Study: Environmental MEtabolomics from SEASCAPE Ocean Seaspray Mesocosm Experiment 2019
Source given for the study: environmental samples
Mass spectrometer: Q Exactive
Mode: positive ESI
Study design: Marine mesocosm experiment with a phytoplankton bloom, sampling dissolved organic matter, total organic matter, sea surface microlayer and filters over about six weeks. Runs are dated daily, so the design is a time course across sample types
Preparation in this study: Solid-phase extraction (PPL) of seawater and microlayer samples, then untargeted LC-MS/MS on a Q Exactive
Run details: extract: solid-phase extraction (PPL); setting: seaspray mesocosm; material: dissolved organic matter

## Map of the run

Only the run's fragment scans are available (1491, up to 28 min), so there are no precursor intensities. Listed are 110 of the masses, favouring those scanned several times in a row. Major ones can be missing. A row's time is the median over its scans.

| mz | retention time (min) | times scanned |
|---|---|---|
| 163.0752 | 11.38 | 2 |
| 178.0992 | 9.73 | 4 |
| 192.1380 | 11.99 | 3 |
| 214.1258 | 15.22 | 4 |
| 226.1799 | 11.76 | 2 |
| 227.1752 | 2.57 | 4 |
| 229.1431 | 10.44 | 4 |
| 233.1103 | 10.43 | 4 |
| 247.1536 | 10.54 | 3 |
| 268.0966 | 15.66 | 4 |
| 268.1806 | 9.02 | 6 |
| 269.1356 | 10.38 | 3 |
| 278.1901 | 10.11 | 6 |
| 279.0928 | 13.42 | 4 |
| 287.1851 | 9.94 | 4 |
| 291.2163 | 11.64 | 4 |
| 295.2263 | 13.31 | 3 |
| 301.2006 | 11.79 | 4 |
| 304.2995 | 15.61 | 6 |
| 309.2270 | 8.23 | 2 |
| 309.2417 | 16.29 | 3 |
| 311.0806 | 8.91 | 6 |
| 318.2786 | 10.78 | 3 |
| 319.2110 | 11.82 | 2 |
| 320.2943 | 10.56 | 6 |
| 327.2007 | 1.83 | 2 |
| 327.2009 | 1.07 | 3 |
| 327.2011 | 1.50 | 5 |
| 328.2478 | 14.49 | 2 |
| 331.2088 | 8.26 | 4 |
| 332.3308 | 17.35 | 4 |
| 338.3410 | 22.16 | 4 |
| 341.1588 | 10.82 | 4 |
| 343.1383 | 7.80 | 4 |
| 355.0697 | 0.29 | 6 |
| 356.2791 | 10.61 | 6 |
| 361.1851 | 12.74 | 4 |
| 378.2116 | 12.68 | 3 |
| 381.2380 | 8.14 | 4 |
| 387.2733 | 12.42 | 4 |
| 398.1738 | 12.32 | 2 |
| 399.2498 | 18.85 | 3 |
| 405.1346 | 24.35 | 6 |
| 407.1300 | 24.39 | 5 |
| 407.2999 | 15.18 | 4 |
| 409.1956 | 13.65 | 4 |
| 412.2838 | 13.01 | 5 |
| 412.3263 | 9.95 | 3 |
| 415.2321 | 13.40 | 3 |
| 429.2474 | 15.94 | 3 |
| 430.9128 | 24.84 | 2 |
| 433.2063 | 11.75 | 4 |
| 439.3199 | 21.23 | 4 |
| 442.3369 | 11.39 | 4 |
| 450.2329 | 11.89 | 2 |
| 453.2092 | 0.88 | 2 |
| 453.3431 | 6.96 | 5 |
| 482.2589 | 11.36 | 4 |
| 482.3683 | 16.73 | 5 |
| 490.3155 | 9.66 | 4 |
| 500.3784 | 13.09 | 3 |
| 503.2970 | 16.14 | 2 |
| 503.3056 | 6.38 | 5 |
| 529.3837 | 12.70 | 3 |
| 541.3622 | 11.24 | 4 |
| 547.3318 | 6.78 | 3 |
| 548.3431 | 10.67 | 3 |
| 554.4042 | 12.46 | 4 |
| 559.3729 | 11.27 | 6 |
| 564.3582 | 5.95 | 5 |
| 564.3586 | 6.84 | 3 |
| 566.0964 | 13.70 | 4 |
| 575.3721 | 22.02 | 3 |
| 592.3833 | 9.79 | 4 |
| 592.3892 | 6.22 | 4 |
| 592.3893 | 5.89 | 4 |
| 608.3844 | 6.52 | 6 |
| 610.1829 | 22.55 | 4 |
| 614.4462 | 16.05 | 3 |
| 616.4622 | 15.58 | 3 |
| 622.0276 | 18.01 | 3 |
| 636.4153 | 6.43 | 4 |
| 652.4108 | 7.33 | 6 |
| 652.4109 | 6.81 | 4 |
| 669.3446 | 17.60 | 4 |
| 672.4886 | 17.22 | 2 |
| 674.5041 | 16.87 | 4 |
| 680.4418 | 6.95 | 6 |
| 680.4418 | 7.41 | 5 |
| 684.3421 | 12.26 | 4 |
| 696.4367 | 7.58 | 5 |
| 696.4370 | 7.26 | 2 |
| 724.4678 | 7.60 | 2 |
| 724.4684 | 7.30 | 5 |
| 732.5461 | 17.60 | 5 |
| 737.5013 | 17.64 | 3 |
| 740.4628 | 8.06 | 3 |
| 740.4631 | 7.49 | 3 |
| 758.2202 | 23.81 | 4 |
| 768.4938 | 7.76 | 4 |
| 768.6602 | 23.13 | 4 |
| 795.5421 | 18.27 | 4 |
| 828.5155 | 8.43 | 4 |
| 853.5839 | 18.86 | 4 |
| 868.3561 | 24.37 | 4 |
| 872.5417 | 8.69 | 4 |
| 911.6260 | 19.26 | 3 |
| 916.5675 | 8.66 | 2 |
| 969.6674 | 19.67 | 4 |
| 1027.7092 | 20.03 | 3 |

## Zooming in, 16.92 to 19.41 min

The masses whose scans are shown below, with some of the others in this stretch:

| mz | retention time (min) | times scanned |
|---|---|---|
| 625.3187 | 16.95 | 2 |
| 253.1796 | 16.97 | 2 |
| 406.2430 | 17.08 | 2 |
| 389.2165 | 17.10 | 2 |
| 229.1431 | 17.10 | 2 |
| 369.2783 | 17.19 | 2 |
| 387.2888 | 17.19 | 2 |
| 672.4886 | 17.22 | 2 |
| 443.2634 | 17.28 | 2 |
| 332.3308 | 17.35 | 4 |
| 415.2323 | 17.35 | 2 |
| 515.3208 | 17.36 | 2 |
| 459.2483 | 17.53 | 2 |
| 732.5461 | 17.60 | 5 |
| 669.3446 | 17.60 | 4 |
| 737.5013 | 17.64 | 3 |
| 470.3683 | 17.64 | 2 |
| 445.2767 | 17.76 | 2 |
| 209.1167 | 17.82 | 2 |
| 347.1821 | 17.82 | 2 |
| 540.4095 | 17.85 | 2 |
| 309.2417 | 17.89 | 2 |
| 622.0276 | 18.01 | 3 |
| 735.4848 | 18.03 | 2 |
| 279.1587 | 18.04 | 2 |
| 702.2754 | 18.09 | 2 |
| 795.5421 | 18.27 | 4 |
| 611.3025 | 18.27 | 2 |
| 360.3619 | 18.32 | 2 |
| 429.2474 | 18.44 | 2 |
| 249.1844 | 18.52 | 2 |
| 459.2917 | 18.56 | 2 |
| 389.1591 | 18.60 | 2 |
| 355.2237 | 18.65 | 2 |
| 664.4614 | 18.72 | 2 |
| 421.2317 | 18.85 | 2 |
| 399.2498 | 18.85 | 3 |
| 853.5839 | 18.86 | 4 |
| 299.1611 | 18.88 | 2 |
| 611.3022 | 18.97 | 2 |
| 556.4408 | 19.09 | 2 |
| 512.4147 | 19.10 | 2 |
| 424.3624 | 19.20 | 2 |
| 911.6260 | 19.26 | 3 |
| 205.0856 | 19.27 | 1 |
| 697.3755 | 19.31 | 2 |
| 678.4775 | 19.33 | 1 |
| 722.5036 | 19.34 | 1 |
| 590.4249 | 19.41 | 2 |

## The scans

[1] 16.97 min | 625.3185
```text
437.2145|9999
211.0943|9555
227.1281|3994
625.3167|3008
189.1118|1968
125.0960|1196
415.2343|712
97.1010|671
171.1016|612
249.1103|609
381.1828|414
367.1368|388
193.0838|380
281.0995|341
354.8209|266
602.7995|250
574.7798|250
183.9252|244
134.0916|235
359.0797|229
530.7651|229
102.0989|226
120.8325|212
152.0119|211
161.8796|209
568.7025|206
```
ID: Tentative composition C30H50NaO12+.
Peak formulas, by exact mass: 97.1010 C7H13+; 125.0960 C8H13O+; 171.1016 C9H15O3+; 189.1118 C9H17O4+; 211.0943 C9H16NaO4+; 227.1281 C12H19O4+; 437.2145 C21H34NaO8+; 625.3167 C30H50NaO12+ precursor

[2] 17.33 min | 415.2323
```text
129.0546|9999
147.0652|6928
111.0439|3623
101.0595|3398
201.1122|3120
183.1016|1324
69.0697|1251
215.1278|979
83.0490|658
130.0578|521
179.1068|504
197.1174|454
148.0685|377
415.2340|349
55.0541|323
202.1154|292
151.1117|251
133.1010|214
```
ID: Ion C21H35O8+, likely [M+H]+ of C21H34O8; structure open. (p = 0.85).
Peak formulas, by exact mass: 69.0697 C5H9+; 83.0490 C5H7O+; 101.0595 C5H9O2+; 111.0439 C6H7O2+; 129.0546 C6H9O3+; 147.0652 C6H11O4+; 179.1068 C11H15O2+; 183.1016 C10H15O3+; 197.1174 C11H17O3+; 201.1122 C10H17O4+; 215.1278 C11H19O4+; 415.2340 C21H35O8+ precursor

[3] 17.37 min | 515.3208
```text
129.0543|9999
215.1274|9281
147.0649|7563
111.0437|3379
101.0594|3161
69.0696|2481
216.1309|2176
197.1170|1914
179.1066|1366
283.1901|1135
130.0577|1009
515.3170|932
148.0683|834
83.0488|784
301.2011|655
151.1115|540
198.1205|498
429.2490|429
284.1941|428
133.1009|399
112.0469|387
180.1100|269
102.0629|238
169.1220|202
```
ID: Formula candidates: C27H47O9+ 0.73. If right, neutral C27H46O9, [M+H]+. Under C27H47O9+: assigned product ions: 301.2011 C16H29O5+, 283.1901 C16H27O4+, 215.1274 C11H19O4+, 197.1170 C11H17O3+, 179.1066 C11H15O2+, 151.1115 C10H15O+, 147.0649 C6H11O4+, 129.0543 C6H9O3+, 111.0437 C6H7O2+, 101.0594 C5H9O2+, 83.0488 C5H7O+, 69.0696 C5H9+. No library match.

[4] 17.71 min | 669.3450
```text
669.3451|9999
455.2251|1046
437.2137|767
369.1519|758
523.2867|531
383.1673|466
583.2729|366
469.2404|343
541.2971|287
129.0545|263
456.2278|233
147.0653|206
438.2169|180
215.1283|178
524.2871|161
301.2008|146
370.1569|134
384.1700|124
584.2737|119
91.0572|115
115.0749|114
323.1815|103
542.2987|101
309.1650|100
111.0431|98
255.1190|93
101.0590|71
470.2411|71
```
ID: Ion C32H54NaO13+, likely [M+Na]+ of C32H54O13; structure open. (p = 0.88).
Peak formulas, by exact mass: 101.0590 C5H9O2+; 111.0431 C6H7O2+; 115.0749 C6H11O2+; 129.0545 C6H9O3+; 147.0653 C6H11O4+; 255.1190 C11H20NaO5+; 301.2008 C16H29O5+; 323.1815 C16H28NaO5+; 369.1519 C16H26NaO8+; 383.1673 C17H28NaO8+; 437.2137 C21H34NaO8+; 455.2251 C21H36NaO9+; 469.2404 C22H38NaO9+; 523.2867 C26H44NaO9+; 541.2971 C26H46NaO10+; 669.3451 C32H54NaO13+ precursor

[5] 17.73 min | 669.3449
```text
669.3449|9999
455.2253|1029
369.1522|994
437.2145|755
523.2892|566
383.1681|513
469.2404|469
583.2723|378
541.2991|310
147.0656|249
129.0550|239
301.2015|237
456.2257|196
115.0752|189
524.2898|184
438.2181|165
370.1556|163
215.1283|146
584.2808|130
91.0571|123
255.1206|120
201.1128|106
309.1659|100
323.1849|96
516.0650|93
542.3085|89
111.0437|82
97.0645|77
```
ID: Ion C32H54NaO13+, likely [M+Na]+ of C32H54O13; structure open. (p = 0.88).
Peak formulas, by exact mass: 97.0645 C6H9O+; 111.0437 C6H7O2+; 115.0752 C6H11O2+; 129.0550 C6H9O3+; 147.0656 C6H11O4+; 255.1206 C11H20NaO5+; 309.1659 C15H26NaO5+; 323.1849 C18H27O5+; 369.1522 C16H26NaO8+; 383.1681 C19H27O8+; 437.2145 C21H34NaO8+; 469.2404 C22H38NaO9+; 523.2892 C28H43O9+; 541.2991 C28H45O10+; 669.3449 C32H54NaO13+ precursor

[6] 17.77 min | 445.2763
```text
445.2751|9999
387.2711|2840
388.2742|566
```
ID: Tentative composition C21H42NaO8+. (p = 0.68).
Peak formulas, by exact mass: 387.2711 C19H40NaO6+; 445.2751 C21H42NaO8+ precursor

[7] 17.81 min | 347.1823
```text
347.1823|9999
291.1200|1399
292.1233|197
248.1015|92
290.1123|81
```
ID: Tentative composition C18H28NaO5+. (p = 0.72).
Peak formulas, by exact mass: 291.1200 C14H20NaO5+; 347.1823 C18H28NaO5+ precursor

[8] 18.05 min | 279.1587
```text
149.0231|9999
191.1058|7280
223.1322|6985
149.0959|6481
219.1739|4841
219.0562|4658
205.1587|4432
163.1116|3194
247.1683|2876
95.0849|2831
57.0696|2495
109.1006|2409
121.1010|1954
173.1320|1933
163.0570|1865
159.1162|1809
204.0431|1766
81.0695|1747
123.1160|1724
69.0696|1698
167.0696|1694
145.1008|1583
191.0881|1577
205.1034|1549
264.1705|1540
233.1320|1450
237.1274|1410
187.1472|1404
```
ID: Ion C16H23O4+, likely [M+H]+ of C16H22O4; structure open. (p = 0.86).
Structure candidates for C16H22O4 [M+H]+, most likely first: Dibutyl phthalate, CCCCOC(=O)c1ccccc1C(=O)OCCCC, p=20%; Diisobutyl phthalate, CC(C)COC(=O)c1ccccc1C(=O)OCC(C)C, p=9%; Di-tert-butyl phthalate, CC(C)(C)OC(=O)c1ccccc1C(=O)OC(C)(C)C, p=3%; something else, p=68%
Peak formulas, by exact mass: 57.0696 C4H9+; 69.0696 C5H9+; 81.0695 C6H9+; 95.0849 C7H11+; 109.1006 C8H13+; 121.1010 C9H13+; 123.1160 C9H15+; 145.1008 C11H13+; 149.0231 C8H5O3+; 149.0959 C10H13O+; 159.1162 C12H15+; 163.1116 C11H15O+; 167.0696 C9H11O3+; 173.1320 C13H17+; 187.1472 C14H19+; 191.1058 C12H15O2+; 205.1587 C14H21O+; 223.1322 C13H19O3+

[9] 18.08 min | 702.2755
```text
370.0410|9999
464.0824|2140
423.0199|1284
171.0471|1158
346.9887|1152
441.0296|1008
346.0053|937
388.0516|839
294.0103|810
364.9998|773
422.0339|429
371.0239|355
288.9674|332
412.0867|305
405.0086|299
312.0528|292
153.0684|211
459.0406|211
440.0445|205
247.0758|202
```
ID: No confident formula. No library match.

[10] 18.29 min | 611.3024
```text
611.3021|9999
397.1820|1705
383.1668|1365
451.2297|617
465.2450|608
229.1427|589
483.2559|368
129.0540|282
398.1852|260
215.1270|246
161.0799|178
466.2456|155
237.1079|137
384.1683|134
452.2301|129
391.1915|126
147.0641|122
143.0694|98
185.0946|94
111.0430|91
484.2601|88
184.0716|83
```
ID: Ion C29H48NaO12+, likely [M+Na]+ of C29H48O12; structure open. (p = 0.88).
Peak formulas, by exact mass: 111.0430 C6H7O2+; 129.0540 C6H9O3+; 143.0694 C7H11O3+; 147.0641 C6H11O4+; 161.0799 C7H13O4+; 215.1270 C11H19O4+; 229.1427 C12H21O4+; 383.1668 C17H28NaO8+; 397.1820 C18H30NaO8+; 451.2297 C22H36NaO8+; 465.2450 C23H38NaO8+; 483.2559 C23H40NaO9+; 611.3021 C29H48NaO12+ precursor

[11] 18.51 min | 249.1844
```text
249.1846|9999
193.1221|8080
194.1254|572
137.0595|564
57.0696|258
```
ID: [M+H]+ of C16H24O2, probably 3',5'-Bis(tert-butyl)-4'-hydroxyacetophenone, CC(=O)c1cc(C(C)(C)C)c(O)c(C(C)(C)C)c1. (p = 0.86).
Structure candidates for C16H24O2 [M+H]+, most likely first: 3',5'-Bis(tert-butyl)-4'-hydroxyacetophenone, CC(=O)c1cc(C(C)(C)C)c(O)c(C(C)(C)C)c1, p=86%; 1-(3,5-dibutyl-4-hydroxyphenyl)ethanone, CCCCc1cc(C(C)=O)cc(CCCC)c1O, p=4%; something else, p=10%
Peak formulas, by exact mass: 137.0595 C8H9O2+; 193.1221 C12H17O2+ (piece *c1cc(C(C)=O)cc(C(C)(C)C)c1O); 249.1846 C16H25O2+ precursor

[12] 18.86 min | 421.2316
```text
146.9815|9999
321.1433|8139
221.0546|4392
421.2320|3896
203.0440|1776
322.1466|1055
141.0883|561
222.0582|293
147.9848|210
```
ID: Ion C18H39NaO7P+, likely [M+Na]+ of C18H39O7P; structure open. (p = 1.00). Likely class: Organic phosphoric acids and derivatives.
Structure candidates for C18H39O7P [M+Na]+, most likely first: Tri(butoxyethyl)phosphate, CCCCOCCOP(=O)(OCCOCCCC)OCCOCCCC, p=17%; something else, p=83%
Peak formulas, by exact mass: 141.0883 C6H14NaO2+; 146.9815 C2H5NaO4P+; 203.0440 C6H13NaO4P+; 221.0546 C6H15NaO5P+; 321.1433 C12H27NaO6P+; 421.2320 C18H39NaO7P+ precursor

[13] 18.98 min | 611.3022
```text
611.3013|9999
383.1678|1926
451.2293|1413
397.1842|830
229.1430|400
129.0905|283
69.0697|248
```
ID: Ion C29H48NaO12+, likely [M+Na]+ of C29H48O12; structure open. A better scan would help confirm this. (p = 0.82).
Peak formulas, by exact mass: 69.0697 C5H9+; 129.0905 C7H13O2+; 229.1430 C12H21O4+; 383.1678 C17H28NaO8+; 397.1842 C20H29O8+; 451.2293 C22H36NaO8+; 611.3013 C29H48NaO12+ precursor

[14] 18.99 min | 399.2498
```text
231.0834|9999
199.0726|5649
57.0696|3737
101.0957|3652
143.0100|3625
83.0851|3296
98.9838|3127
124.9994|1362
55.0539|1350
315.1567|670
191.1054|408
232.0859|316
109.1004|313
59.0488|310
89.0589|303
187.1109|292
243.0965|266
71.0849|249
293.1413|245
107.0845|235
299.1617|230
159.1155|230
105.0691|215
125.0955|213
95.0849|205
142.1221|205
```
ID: Elutes with scan 12, and together they fit one molecule, C18H39O7P, as [M+Na]+ there and [M+H]+ here. [M+H]+ of C18H39O7P, probably Tri(butoxyethyl)phosphate, CCCCOCCOP(=O)(OCCOCCCC)OCCOCCCC. (p = 0.79). Likely class: Organic phosphoric acids and derivatives.
Structure candidates for C18H39O7P [M+H]+, most likely first: Tri(butoxyethyl)phosphate, CCCCOCCOP(=O)(OCCOCCCC)OCCOCCCC, p=79%; tris[2-(2-methylpropoxy)ethyl] phosphate, CC(C)COCCOP(=O)(OCCOCC(C)C)OCCOCC(C)C, p=6%; tris(2-butan-2-yloxyethyl) phosphate, CCC(C)OCCOP(=O)(OCCOC(C)CC)OCCOC(C)CC, p=3%; tris[2-[(2-methylpropan-2-yl)oxy]ethyl] phosphate, CC(C)(C)OCCOP(=O)(OCCOC(C)(C)C)OCCOC(C)(C)C, p=3%; something else, p=9%
Peak formulas, by exact mass: 55.0539 C4H7+; 57.0696 C4H9+ (piece *CCCC); 83.0851 C6H11+; 98.9838 H4O4P+; 101.0957 C6H13O+ (piece *CCOCCCC); 124.9994 C2H6O4P+; 143.0100 C2H8O5P+; 191.1054 C12H15O2+; 199.0726 C6H16O5P+; 315.1567 C12H28O7P+

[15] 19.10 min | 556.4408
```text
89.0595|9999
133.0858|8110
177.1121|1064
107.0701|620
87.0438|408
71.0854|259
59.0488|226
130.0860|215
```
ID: [M+NH4]+ of C28H58O9; a weak lead is Octaethylene glycol monododecyl ether, CCCCCCCCCCCCOCCOCCOCCOCCOCCOCCOCCOCCO or something close to it. (p = 0.56). Likely class: Organooxygen compounds.
Peak formulas, by exact mass: 87.0438 C4H7O2+; 89.0595 C4H9O2+; 107.0701 C4H11O3+; 133.0858 C6H13O3+; 177.1121 C8H17O4+

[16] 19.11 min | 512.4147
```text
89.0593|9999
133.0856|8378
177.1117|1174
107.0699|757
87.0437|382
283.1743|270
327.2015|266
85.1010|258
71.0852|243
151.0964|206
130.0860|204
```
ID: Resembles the [M+NH4]+ spectrum of Polidocanol (CCCCCCCCCCCCOCCOCCOCCOCCOCCOCCOCCOCCOCCO, m/z 600.4681); the precursor differs by -C4H8O2. So [M+NH4]+ of C26H54O8. Treat the relationship as a lead only.
Peak formulas, by exact mass: 71.0852 C5H11+; 85.1010 C6H13+; 87.0437 C4H7O2+; 89.0593 C4H9O2+; 107.0699 C4H11O3+; 133.0856 C6H13O3+; 151.0964 C6H15O4+; 177.1117 C8H17O4+; 283.1743 C12H27O7+; 327.2015 C14H31O8+

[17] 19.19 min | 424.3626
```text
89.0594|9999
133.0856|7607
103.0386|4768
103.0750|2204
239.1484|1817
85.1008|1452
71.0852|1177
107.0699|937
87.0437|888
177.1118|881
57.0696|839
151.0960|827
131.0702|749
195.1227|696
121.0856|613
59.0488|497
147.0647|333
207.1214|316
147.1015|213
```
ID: [M+NH4]+ of C22H46O6; a weak lead is Laureth-5, CCCCCCCCCCCCOCCOCCOCCOCCOCCO or something close to it. (p = 0.61). Likely class: Organooxygen compounds.
Peak formulas, by exact mass: 57.0696 C4H9+; 59.0488 C3H7O+; 71.0852 C5H11+; 85.1008 C6H13+; 87.0437 C4H7O2+; 103.0386 C4H7O3+; 103.0750 C5H11O2+; 107.0699 C4H11O3+; 121.0856 C5H13O3+; 131.0702 C6H11O3+; 151.0960 C6H15O4+; 195.1227 C8H19O5+; 239.1484 C10H23O6+

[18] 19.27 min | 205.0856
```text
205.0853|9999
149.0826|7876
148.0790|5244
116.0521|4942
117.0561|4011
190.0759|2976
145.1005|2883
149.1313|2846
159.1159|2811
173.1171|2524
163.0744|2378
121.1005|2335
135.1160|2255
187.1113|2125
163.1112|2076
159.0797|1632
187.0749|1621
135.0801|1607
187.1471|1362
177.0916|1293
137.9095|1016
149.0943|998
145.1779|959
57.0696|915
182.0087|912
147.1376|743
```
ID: Tentative composition C12H13O3+. A better scan would help confirm this.

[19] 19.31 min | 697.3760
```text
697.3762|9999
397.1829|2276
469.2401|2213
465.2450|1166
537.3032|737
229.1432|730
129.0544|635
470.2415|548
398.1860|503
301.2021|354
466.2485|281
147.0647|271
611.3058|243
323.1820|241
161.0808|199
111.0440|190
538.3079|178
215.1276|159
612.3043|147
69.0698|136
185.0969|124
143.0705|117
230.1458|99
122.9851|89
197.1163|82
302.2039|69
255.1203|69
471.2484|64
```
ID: Tentative composition C34H58NaO13+. (p = 0.59).
Peak formulas, by exact mass: 69.0698 C5H9+; 111.0440 C6H7O2+; 129.0544 C6H9O3+; 143.0705 C7H11O3+; 147.0647 C6H11O4+; 161.0808 C7H13O4+; 215.1276 C11H19O4+; 229.1432 C12H21O4+; 323.1820 C16H28NaO5+; 397.1829 C18H30NaO8+; 465.2450 C23H38NaO8+; 469.2401 C22H38NaO9+; 697.3762 C34H58NaO13+ precursor

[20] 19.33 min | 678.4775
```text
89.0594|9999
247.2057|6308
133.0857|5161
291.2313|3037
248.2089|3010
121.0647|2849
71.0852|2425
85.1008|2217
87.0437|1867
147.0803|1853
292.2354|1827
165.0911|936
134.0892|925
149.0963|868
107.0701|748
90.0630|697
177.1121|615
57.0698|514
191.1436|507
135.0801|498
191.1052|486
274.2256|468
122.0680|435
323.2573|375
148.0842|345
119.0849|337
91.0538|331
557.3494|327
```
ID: Ion C35H68NO11+, likely [M+NH4]+ of C35H64O11; structure open. (p = 0.95). Likely class: Phenol ethers.
Structure candidates for C35H64O11 [M+NH4]+, most likely first: CCCCCCCCCc1ccc(OCCOCCOCCOCCOCCOCCOCCOCCOCCOCCO)cc1, p=29%; CCCCCCC(C)(C)c1ccc(OCCOCCOCCOCCOCCOCCOCCOCCOCCOCCO)cc1, p=14%; CC(C)C(C)CC(C)(C)c1ccc(OCCOCCOCCOCCOCCOCCOCCOCCOCCOCCO)cc1, p=6%; CC(C)CCCCCCc1ccc(OCCOCCOCCOCCOCCOCCOCCOCCOCCOCCO)cc1, p=3%; something else, p=48%
Peak formulas, by exact mass: 57.0698 C4H9+; 71.0852 C5H11+; 85.1008 C6H13+; 87.0437 C4H7O2+; 89.0594 C4H9O2+; 107.0701 C4H11O3+; 121.0647 C8H9O+; 133.0857 C6H13O3+; 135.0801 C9H11O+; 147.0803 C10H11O+; 149.0963 C10H13O+; 165.0911 C10H13O2+; 177.1121 C8H17O4+; 247.2057 C17H27O+; 291.2313 C19H31O2+

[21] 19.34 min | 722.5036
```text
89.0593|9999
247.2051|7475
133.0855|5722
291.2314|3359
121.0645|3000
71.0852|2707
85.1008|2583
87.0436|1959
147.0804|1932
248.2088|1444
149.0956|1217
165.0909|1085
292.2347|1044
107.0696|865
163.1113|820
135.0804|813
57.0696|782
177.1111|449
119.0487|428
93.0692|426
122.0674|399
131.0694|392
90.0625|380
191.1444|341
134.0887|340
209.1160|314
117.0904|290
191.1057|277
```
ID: [M+NH4]+ of C37H68O12; a weak lead is CCCCCCCCCc1ccc(OCCOCCOCCOCCOCCOCCOCCOCCOCCOCCOCCO)cc1 or something close to it. (p = 0.52). Likely class: Phenol ethers.
Structure candidates for C37H68O12 [M+NH4]+, most likely first: CCCCCCCCCc1ccc(OCCOCCOCCOCCOCCOCCOCCOCCOCCOCCOCCO)cc1, p=37%; CCCCCCC(C)(C)c1ccc(OCCOCCOCCOCCOCCOCCOCCOCCOCCOCCOCCO)cc1, p=11%; CCC(C)CCC(CC)c1ccc(OCCOCCOCCOCCOCCOCCOCCOCCOCCOCCOCCO)cc1, p=6%; something else, p=46%
Peak formulas, by exact mass: 57.0696 C4H9+; 71.0852 C5H11+; 85.1008 C6H13+; 87.0436 C4H7O2+; 89.0593 C4H9O2+; 93.0692 C7H9+; 107.0696 C4H11O3+; 119.0487 C8H7O+; 121.0645 C8H9O+; 133.0855 C6H13O3+; 135.0804 C9H11O+; 147.0804 C10H11O+; 149.0956 C10H13O+; 163.1113 C11H15O+; 165.0909 C10H13O2+; 177.1111 C8H17O4+; 247.2051 C17H27O+; 291.2314 C19H31O2+

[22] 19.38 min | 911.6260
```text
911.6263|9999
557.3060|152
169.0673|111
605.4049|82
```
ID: Tentative composition C45H92NaO16+. Another ion of the same compound would help confirm this.

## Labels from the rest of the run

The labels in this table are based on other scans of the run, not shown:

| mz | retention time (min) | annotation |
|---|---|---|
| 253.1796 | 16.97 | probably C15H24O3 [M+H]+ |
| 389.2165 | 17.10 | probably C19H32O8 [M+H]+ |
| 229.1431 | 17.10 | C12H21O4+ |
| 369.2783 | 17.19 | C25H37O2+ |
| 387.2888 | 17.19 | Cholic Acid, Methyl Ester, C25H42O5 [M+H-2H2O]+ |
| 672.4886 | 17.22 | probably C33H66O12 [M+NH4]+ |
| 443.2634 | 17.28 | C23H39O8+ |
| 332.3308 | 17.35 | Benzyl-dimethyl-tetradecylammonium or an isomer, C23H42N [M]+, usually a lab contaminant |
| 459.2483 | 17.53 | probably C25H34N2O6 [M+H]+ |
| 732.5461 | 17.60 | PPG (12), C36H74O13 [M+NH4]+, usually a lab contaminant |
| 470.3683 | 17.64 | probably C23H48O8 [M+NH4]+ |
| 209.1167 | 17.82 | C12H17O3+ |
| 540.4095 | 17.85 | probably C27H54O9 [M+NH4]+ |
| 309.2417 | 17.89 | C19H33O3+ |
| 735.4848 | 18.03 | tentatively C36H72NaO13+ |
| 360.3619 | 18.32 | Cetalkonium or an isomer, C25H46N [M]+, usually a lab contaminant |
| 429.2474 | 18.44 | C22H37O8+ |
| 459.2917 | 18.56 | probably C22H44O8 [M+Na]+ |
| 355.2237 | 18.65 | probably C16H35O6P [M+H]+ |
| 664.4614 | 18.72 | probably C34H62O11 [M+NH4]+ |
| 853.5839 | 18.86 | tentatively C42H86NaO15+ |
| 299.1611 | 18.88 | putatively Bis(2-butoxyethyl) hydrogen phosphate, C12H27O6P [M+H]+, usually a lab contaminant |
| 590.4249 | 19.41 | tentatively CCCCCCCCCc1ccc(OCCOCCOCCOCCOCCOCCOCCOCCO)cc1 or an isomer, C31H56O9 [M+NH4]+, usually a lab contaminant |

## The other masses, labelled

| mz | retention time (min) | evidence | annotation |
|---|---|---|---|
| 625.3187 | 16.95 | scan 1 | tentatively C30H50NaO12+ |
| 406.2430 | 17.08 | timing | probably [M+NH4]+ of the molecule that gives 389.2165 (C19H32O8) |
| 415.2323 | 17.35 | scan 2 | probably C21H34O8 [M+H]+ |
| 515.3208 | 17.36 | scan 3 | no label |
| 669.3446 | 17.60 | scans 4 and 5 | probably C32H54O13 [M+Na]+ |
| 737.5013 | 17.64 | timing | probably [M+Na]+ of the molecule that gives 732.5461 (PPG (12)), usually a lab contaminant |
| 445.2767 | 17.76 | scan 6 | tentatively C21H42NaO8+ |
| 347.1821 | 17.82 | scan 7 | tentatively C18H28NaO5+ |
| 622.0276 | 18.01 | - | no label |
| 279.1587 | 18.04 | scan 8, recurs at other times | probably C16H22O4 [M+H]+ (perhaps background, or a peak's tail) |
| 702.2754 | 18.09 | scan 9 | no label |
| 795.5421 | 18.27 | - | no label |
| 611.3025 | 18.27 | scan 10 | probably C29H48O12 [M+Na]+ |
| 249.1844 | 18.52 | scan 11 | likely 3',5'-Bis(tert-butyl)-4'-hydroxyacetophenone, C16H24O2 [M+H]+, usually a lab contaminant |
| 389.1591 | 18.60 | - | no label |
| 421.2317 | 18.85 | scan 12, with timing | probably [M+Na]+ of the molecule that gives 399.2498 (likely Tri(butoxyethyl)phosphate), usually a lab contaminant |
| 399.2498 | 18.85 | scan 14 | likely Tri(butoxyethyl)phosphate, C18H39O7P [M+H]+, usually a lab contaminant |
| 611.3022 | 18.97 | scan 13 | probably C29H48O12 [M+Na]+ |
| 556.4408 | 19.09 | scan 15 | tentatively Octaethylene glycol monododecyl ether or an isomer, C28H58O9 [M+NH4]+, usually a lab contaminant |
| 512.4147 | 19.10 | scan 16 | probably C26H54O8 [M+NH4]+, in a PEG-type series, so probably a contaminant |
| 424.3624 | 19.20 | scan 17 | tentatively Laureth-5 or an isomer, C22H46O6 [M+NH4]+, usually a lab contaminant |
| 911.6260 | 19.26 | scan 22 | tentatively C45H92NaO16+ |
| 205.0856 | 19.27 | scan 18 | tentatively C12H13O3+ |
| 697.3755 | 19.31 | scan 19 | tentatively C34H58NaO13+ |
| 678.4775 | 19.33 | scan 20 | probably C35H64O11 [M+NH4]+, in a PEG-type series, so probably a contaminant |
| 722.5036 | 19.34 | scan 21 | tentatively CCCCCCCCCc1ccc(OCCOCCOCCOCCOCCOCCOCCOCCOCCOCCOCCO)cc1 or an isomer, C37H68O12 [M+NH4]+, usually a lab contaminant |

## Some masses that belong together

- At 17.10 min, 2 masses probably come from one molecule, C19H32O8: 389.2165 [M+H]+ and 406.2430 [M+NH4]+.
- At 17.60 min, 2 masses probably come from one molecule, PPG (12) (C36H74O13), usually a lab contaminant: 732.5461 [M+NH4]+ and 737.5013 [M+Na]+.
- At 18.85 min, 2 masses probably come from one molecule, likely Tri(butoxyethyl)phosphate (C18H39O7P), usually a lab contaminant: 399.2498 [M+H]+ and 421.2317 [M+Na]+.